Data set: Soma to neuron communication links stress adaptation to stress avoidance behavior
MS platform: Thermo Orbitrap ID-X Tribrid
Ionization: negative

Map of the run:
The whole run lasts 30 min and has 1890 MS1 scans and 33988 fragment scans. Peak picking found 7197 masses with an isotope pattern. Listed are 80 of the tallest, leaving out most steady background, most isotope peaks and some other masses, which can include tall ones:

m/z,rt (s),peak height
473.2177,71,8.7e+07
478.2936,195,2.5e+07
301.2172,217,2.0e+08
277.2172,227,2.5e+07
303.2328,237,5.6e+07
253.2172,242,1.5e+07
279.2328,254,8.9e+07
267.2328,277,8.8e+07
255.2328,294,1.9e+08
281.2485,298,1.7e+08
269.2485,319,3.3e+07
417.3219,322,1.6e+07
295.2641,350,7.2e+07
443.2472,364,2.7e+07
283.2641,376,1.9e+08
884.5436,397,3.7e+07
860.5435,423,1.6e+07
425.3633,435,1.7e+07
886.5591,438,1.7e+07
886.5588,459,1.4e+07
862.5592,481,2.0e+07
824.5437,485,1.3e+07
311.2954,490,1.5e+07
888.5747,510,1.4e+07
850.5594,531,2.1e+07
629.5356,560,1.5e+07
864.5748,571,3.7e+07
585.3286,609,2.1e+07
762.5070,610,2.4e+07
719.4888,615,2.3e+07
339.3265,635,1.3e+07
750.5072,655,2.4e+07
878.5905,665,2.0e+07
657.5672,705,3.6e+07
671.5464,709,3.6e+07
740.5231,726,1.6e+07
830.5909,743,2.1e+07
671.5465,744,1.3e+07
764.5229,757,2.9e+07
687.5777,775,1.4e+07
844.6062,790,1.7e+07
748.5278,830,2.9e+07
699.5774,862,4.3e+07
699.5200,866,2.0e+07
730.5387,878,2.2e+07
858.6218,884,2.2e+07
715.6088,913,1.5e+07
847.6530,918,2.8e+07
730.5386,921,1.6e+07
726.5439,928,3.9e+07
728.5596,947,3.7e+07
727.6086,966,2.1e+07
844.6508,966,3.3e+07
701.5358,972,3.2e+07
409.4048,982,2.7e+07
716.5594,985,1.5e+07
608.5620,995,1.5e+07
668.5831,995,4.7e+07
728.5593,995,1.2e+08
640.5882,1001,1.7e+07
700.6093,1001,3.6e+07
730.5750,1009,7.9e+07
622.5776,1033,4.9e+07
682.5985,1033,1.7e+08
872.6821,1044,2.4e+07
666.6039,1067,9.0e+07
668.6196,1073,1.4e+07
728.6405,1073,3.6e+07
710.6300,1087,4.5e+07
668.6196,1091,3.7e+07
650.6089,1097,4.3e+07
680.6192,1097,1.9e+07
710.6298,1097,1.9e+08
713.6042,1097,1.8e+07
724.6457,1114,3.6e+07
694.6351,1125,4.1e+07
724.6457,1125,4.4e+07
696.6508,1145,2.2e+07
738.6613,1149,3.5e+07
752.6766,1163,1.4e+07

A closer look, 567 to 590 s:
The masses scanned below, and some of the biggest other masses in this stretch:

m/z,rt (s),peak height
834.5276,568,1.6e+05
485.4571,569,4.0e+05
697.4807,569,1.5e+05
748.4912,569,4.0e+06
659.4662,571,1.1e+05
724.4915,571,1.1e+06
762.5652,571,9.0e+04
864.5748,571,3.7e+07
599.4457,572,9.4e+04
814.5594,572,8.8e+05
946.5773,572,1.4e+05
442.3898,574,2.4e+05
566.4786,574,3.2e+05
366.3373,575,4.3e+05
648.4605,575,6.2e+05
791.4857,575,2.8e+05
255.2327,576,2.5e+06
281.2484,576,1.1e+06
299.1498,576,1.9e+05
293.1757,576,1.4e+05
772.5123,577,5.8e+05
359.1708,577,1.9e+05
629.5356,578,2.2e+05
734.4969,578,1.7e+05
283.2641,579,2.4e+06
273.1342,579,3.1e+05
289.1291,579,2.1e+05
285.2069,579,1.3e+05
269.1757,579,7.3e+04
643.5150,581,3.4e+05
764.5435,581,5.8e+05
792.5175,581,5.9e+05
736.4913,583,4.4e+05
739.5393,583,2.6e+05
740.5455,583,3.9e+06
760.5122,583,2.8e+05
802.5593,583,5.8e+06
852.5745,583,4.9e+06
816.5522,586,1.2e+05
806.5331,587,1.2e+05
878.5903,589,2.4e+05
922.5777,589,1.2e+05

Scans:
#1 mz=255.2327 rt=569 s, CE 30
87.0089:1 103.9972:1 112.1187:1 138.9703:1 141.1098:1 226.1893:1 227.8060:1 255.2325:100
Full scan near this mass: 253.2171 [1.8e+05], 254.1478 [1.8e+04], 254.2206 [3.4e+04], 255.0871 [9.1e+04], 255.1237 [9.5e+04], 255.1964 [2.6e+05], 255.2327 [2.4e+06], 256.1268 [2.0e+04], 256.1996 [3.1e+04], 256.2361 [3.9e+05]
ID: Tentative composition C16H31O2-. Possibly formed in the source.

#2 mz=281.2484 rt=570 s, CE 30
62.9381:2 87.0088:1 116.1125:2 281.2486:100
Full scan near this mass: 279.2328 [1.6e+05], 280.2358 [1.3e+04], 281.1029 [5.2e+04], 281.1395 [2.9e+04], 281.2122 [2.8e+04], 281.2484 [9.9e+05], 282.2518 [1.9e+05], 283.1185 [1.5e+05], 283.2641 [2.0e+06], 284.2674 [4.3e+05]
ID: Tentative composition C18H33O2-. Possibly formed in the source.

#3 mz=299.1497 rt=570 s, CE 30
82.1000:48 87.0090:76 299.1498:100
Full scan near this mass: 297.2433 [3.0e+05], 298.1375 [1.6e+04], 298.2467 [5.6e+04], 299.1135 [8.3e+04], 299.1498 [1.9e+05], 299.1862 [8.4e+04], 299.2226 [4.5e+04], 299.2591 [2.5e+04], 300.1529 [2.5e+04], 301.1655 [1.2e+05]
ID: Composition C15H23O6-; not identified further. A better scan would help confirm this. Confidence 0.96. The spectrum may be mixed.
Annotated peaks: 87.0090: C3H3O3-; 299.1498: C15H23O6- precursor

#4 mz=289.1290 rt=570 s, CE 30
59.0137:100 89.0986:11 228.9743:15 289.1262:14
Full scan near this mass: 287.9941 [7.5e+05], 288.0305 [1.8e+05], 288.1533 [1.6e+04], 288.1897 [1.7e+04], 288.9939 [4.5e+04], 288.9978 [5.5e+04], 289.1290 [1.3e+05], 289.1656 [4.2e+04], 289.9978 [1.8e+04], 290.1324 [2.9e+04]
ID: Composition C13H21O7-; not identified further. A better scan would help confirm this. Confidence 0.93. The spectrum may be mixed.
Annotated peaks: 59.0137: C2H3O2-; 289.1262: C13H21O7- precursor

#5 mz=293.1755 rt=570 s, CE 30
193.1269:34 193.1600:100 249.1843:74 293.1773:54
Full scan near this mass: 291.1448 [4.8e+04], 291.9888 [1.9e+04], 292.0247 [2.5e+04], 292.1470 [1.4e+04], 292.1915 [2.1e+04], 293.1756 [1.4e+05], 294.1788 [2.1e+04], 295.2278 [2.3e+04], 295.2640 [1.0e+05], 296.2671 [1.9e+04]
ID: C17H25O4-; most likely C17H26O4 as [M-H]-. No structure assigned.

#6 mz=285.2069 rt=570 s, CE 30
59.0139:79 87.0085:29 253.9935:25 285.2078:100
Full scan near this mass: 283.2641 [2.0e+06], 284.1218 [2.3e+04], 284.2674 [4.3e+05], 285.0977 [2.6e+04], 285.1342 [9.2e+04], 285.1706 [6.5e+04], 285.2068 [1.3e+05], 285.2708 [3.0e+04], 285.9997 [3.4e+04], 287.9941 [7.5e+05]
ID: C16H29O4-; most likely C16H30O4 as [M-H]-. No structure assigned. Confidence 0.73. The spectrum may be mixed.
Annotated peaks: 59.0139: C2H3O2-; 87.0085: C3H3O3- (loss of C13H26O); 285.2078: C16H29O4- precursor

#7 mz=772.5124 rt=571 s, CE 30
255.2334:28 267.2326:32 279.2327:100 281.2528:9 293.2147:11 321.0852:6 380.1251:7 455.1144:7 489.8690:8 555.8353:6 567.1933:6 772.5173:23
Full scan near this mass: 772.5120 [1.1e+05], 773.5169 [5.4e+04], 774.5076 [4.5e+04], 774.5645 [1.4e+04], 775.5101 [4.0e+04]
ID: C41H75NO10P-; most likely C41H76NO10P as [M-H]-. No structure assigned. Confidence 0.79.
Annotated peaks: 255.2334: C16H31O2-; 267.2326: C17H31O2-; 279.2327: C18H31O2-; 293.2147: C21H27N-•; 772.5173: C41H75NO10P- precursor
Candidates for C41H76NO10P [M-H]-, with the chance of each: 0.15 CCCCCC=CCC=CCCCCCCCC(=O)OC(COC(=O)CCCCCCCCCCCCCCC)COP(=O)(O)OCCNCC(=O)O; 0.85 not listed

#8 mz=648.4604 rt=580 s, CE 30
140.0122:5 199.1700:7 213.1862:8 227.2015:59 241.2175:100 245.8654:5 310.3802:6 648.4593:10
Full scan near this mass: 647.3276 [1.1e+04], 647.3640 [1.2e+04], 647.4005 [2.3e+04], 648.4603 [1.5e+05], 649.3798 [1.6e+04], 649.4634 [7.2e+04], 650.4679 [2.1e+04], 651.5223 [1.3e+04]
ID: Lipid: PE 14:0_15:0 (C34H68NO8P, [M-H]-).
Annotated peaks: 140.0122: C2H7NO4P-; 199.1700: C12H23O2-; 213.1862: C13H25O2-; 227.2015: C14H27O2-; 241.2175: C15H29O2-; 648.4593: C34H67NO8P- precursor

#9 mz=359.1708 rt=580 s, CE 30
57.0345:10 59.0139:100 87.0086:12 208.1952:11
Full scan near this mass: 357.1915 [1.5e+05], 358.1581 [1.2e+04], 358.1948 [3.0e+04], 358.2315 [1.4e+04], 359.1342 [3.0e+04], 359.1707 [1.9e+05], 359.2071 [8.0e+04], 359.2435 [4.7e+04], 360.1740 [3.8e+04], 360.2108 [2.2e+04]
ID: Composition C17H27O8-; not identified further. Confidence 0.99.
Annotated peaks: 57.0345: C3H5O-; 59.0139: C2H3O2-; 87.0086: C3H3O3-

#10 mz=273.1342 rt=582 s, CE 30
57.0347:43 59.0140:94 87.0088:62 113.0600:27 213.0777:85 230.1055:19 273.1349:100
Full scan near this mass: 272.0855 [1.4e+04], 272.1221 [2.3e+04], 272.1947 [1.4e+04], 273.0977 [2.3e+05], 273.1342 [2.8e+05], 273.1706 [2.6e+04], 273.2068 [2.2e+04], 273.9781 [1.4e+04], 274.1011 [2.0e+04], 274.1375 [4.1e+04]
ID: Composition C13H21O6-; not identified further. Confidence 1.00.
Annotated peaks: 57.0347: C3H5O-; 59.0140: C2H3O2-; 87.0088: C3H3O3- (loss of C10H18O3); 113.0600: C6H9O2- (loss of C7H12O4); 213.0777: C10H13O5- (loss of C3H8O); 273.1349: C13H21O6- precursor

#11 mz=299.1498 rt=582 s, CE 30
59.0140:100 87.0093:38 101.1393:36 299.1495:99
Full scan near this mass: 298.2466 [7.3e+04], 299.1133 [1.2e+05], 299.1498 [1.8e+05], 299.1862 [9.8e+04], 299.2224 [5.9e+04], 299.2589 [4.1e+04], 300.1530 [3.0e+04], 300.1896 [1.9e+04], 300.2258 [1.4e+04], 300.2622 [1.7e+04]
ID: Composition C15H23O6-; not identified further. Confidence 0.95.
Annotated peaks: 59.0140: C2H3O2-; 87.0093: C3H3O3-; 299.1495: C15H23O6- precursor

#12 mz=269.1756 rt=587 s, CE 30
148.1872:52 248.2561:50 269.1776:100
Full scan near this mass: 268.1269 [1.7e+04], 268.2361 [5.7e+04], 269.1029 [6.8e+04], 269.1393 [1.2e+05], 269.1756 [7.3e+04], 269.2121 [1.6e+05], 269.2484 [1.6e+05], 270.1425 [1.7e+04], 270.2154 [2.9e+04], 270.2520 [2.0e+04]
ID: Tentative composition C15H25O4-. A better scan would help confirm this. The spectrum may be mixed.

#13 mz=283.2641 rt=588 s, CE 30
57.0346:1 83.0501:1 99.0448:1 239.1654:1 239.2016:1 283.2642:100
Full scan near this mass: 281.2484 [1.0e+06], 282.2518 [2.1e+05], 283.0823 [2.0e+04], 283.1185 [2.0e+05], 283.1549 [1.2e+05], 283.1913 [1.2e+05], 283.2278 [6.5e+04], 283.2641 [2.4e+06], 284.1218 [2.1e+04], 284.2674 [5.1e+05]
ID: Composition C18H35O2-; not identified further. Confidence 1.00. Class: Fatty Acyls. Possibly formed in the source.
Annotated peaks: 57.0346: C3H5O-; 83.0501: C5H7O-; 99.0448: C5H7O2- (loss of C13H28); 239.2016: C15H27O2- (loss of C3H8); 283.2642: C18H35O2- precursor

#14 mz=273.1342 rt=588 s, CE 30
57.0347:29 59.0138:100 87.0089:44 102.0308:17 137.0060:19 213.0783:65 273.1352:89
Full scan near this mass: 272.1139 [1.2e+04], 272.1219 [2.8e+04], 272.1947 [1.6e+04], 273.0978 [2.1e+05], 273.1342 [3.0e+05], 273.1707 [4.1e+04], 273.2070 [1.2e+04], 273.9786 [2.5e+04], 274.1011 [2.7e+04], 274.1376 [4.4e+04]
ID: Composition C13H21O6-; not identified further. Confidence 1.00.
Annotated peaks: 57.0347: C3H5O-; 59.0138: C2H3O2-; 87.0089: C3H3O3- (loss of C10H18O3); 273.1352: C13H21O6- precursor

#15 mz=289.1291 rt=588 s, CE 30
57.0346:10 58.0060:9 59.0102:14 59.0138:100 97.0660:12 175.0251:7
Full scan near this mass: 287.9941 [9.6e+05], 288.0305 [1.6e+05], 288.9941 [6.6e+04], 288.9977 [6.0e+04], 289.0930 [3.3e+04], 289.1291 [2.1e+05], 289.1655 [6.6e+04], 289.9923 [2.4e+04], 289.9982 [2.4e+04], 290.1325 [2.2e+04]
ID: Tentative composition C13H21O7-. A better scan would help confirm this. Confidence 0.88. The spectrum may be mixed.
Annotated peaks: 57.0346: C3H5O-; 59.0138: C2H3O2-; 97.0660: C6H9O- (loss of C7H12O6); 175.0251: C6H7O6- (loss of C7H14O)

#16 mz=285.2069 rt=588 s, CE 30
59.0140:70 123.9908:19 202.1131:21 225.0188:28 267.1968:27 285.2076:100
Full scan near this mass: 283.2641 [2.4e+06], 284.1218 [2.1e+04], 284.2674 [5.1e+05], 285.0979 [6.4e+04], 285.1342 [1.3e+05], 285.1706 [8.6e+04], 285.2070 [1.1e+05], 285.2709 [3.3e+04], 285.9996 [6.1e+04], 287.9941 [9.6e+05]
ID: Composition C16H29O4-; not identified further. Confidence 0.99.
Annotated peaks: 59.0140: C2H3O2-; 267.1968: C16H27O3- (loss of H2O); 285.2076: C16H29O4- precursor

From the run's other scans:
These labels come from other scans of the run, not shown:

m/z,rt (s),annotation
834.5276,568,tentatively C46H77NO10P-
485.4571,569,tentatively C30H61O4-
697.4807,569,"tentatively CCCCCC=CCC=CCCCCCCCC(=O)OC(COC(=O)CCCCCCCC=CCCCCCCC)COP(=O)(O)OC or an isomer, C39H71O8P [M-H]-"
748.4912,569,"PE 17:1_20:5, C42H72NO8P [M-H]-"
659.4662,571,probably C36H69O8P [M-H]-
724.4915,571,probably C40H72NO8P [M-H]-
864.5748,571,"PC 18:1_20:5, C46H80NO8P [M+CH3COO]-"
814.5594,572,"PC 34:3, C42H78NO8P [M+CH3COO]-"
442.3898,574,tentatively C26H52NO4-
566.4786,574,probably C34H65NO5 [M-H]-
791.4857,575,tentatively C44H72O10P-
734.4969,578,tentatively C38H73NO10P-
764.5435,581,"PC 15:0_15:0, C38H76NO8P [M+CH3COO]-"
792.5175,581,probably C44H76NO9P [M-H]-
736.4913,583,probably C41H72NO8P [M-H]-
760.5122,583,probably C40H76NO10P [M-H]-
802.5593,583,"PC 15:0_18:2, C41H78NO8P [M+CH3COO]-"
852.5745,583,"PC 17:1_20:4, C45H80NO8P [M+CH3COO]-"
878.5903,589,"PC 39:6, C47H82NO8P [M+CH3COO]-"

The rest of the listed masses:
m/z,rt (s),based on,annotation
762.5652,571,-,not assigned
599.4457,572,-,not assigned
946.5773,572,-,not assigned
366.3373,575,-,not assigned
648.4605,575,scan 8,"PE 14:0_15:0, C34H68NO8P [M-H]-"
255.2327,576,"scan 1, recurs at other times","tentatively C16H31O2- (perhaps background, or a peak's tail)"
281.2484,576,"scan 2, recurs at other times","tentatively C18H33O2- (perhaps background, or a peak's tail)"
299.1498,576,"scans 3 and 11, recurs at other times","probably C15H23O6- (the spectrum may be mixed) (perhaps background, or a peak's tail)"
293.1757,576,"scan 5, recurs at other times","probably C17H26O4 [M-H]- (perhaps background, or a peak's tail)"
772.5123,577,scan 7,probably C41H76NO10P [M-H]-
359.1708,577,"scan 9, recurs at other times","C17H27O8- (perhaps background, or a peak's tail)"
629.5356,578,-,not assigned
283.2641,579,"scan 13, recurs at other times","C18H35O2- (perhaps background, or a peak's tail)"
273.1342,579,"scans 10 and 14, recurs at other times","C13H21O6- (perhaps background, or a peak's tail)"
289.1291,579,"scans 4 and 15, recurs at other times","probably C13H21O7- (the spectrum may be mixed) (perhaps background, or a peak's tail)"
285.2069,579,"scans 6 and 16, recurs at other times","probably C16H30O4 [M-H]- (the spectrum may be mixed) (perhaps background, or a peak's tail)"
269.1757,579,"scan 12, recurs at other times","tentatively C15H25O4- (the spectrum may be mixed) (perhaps background, or a peak's tail)"
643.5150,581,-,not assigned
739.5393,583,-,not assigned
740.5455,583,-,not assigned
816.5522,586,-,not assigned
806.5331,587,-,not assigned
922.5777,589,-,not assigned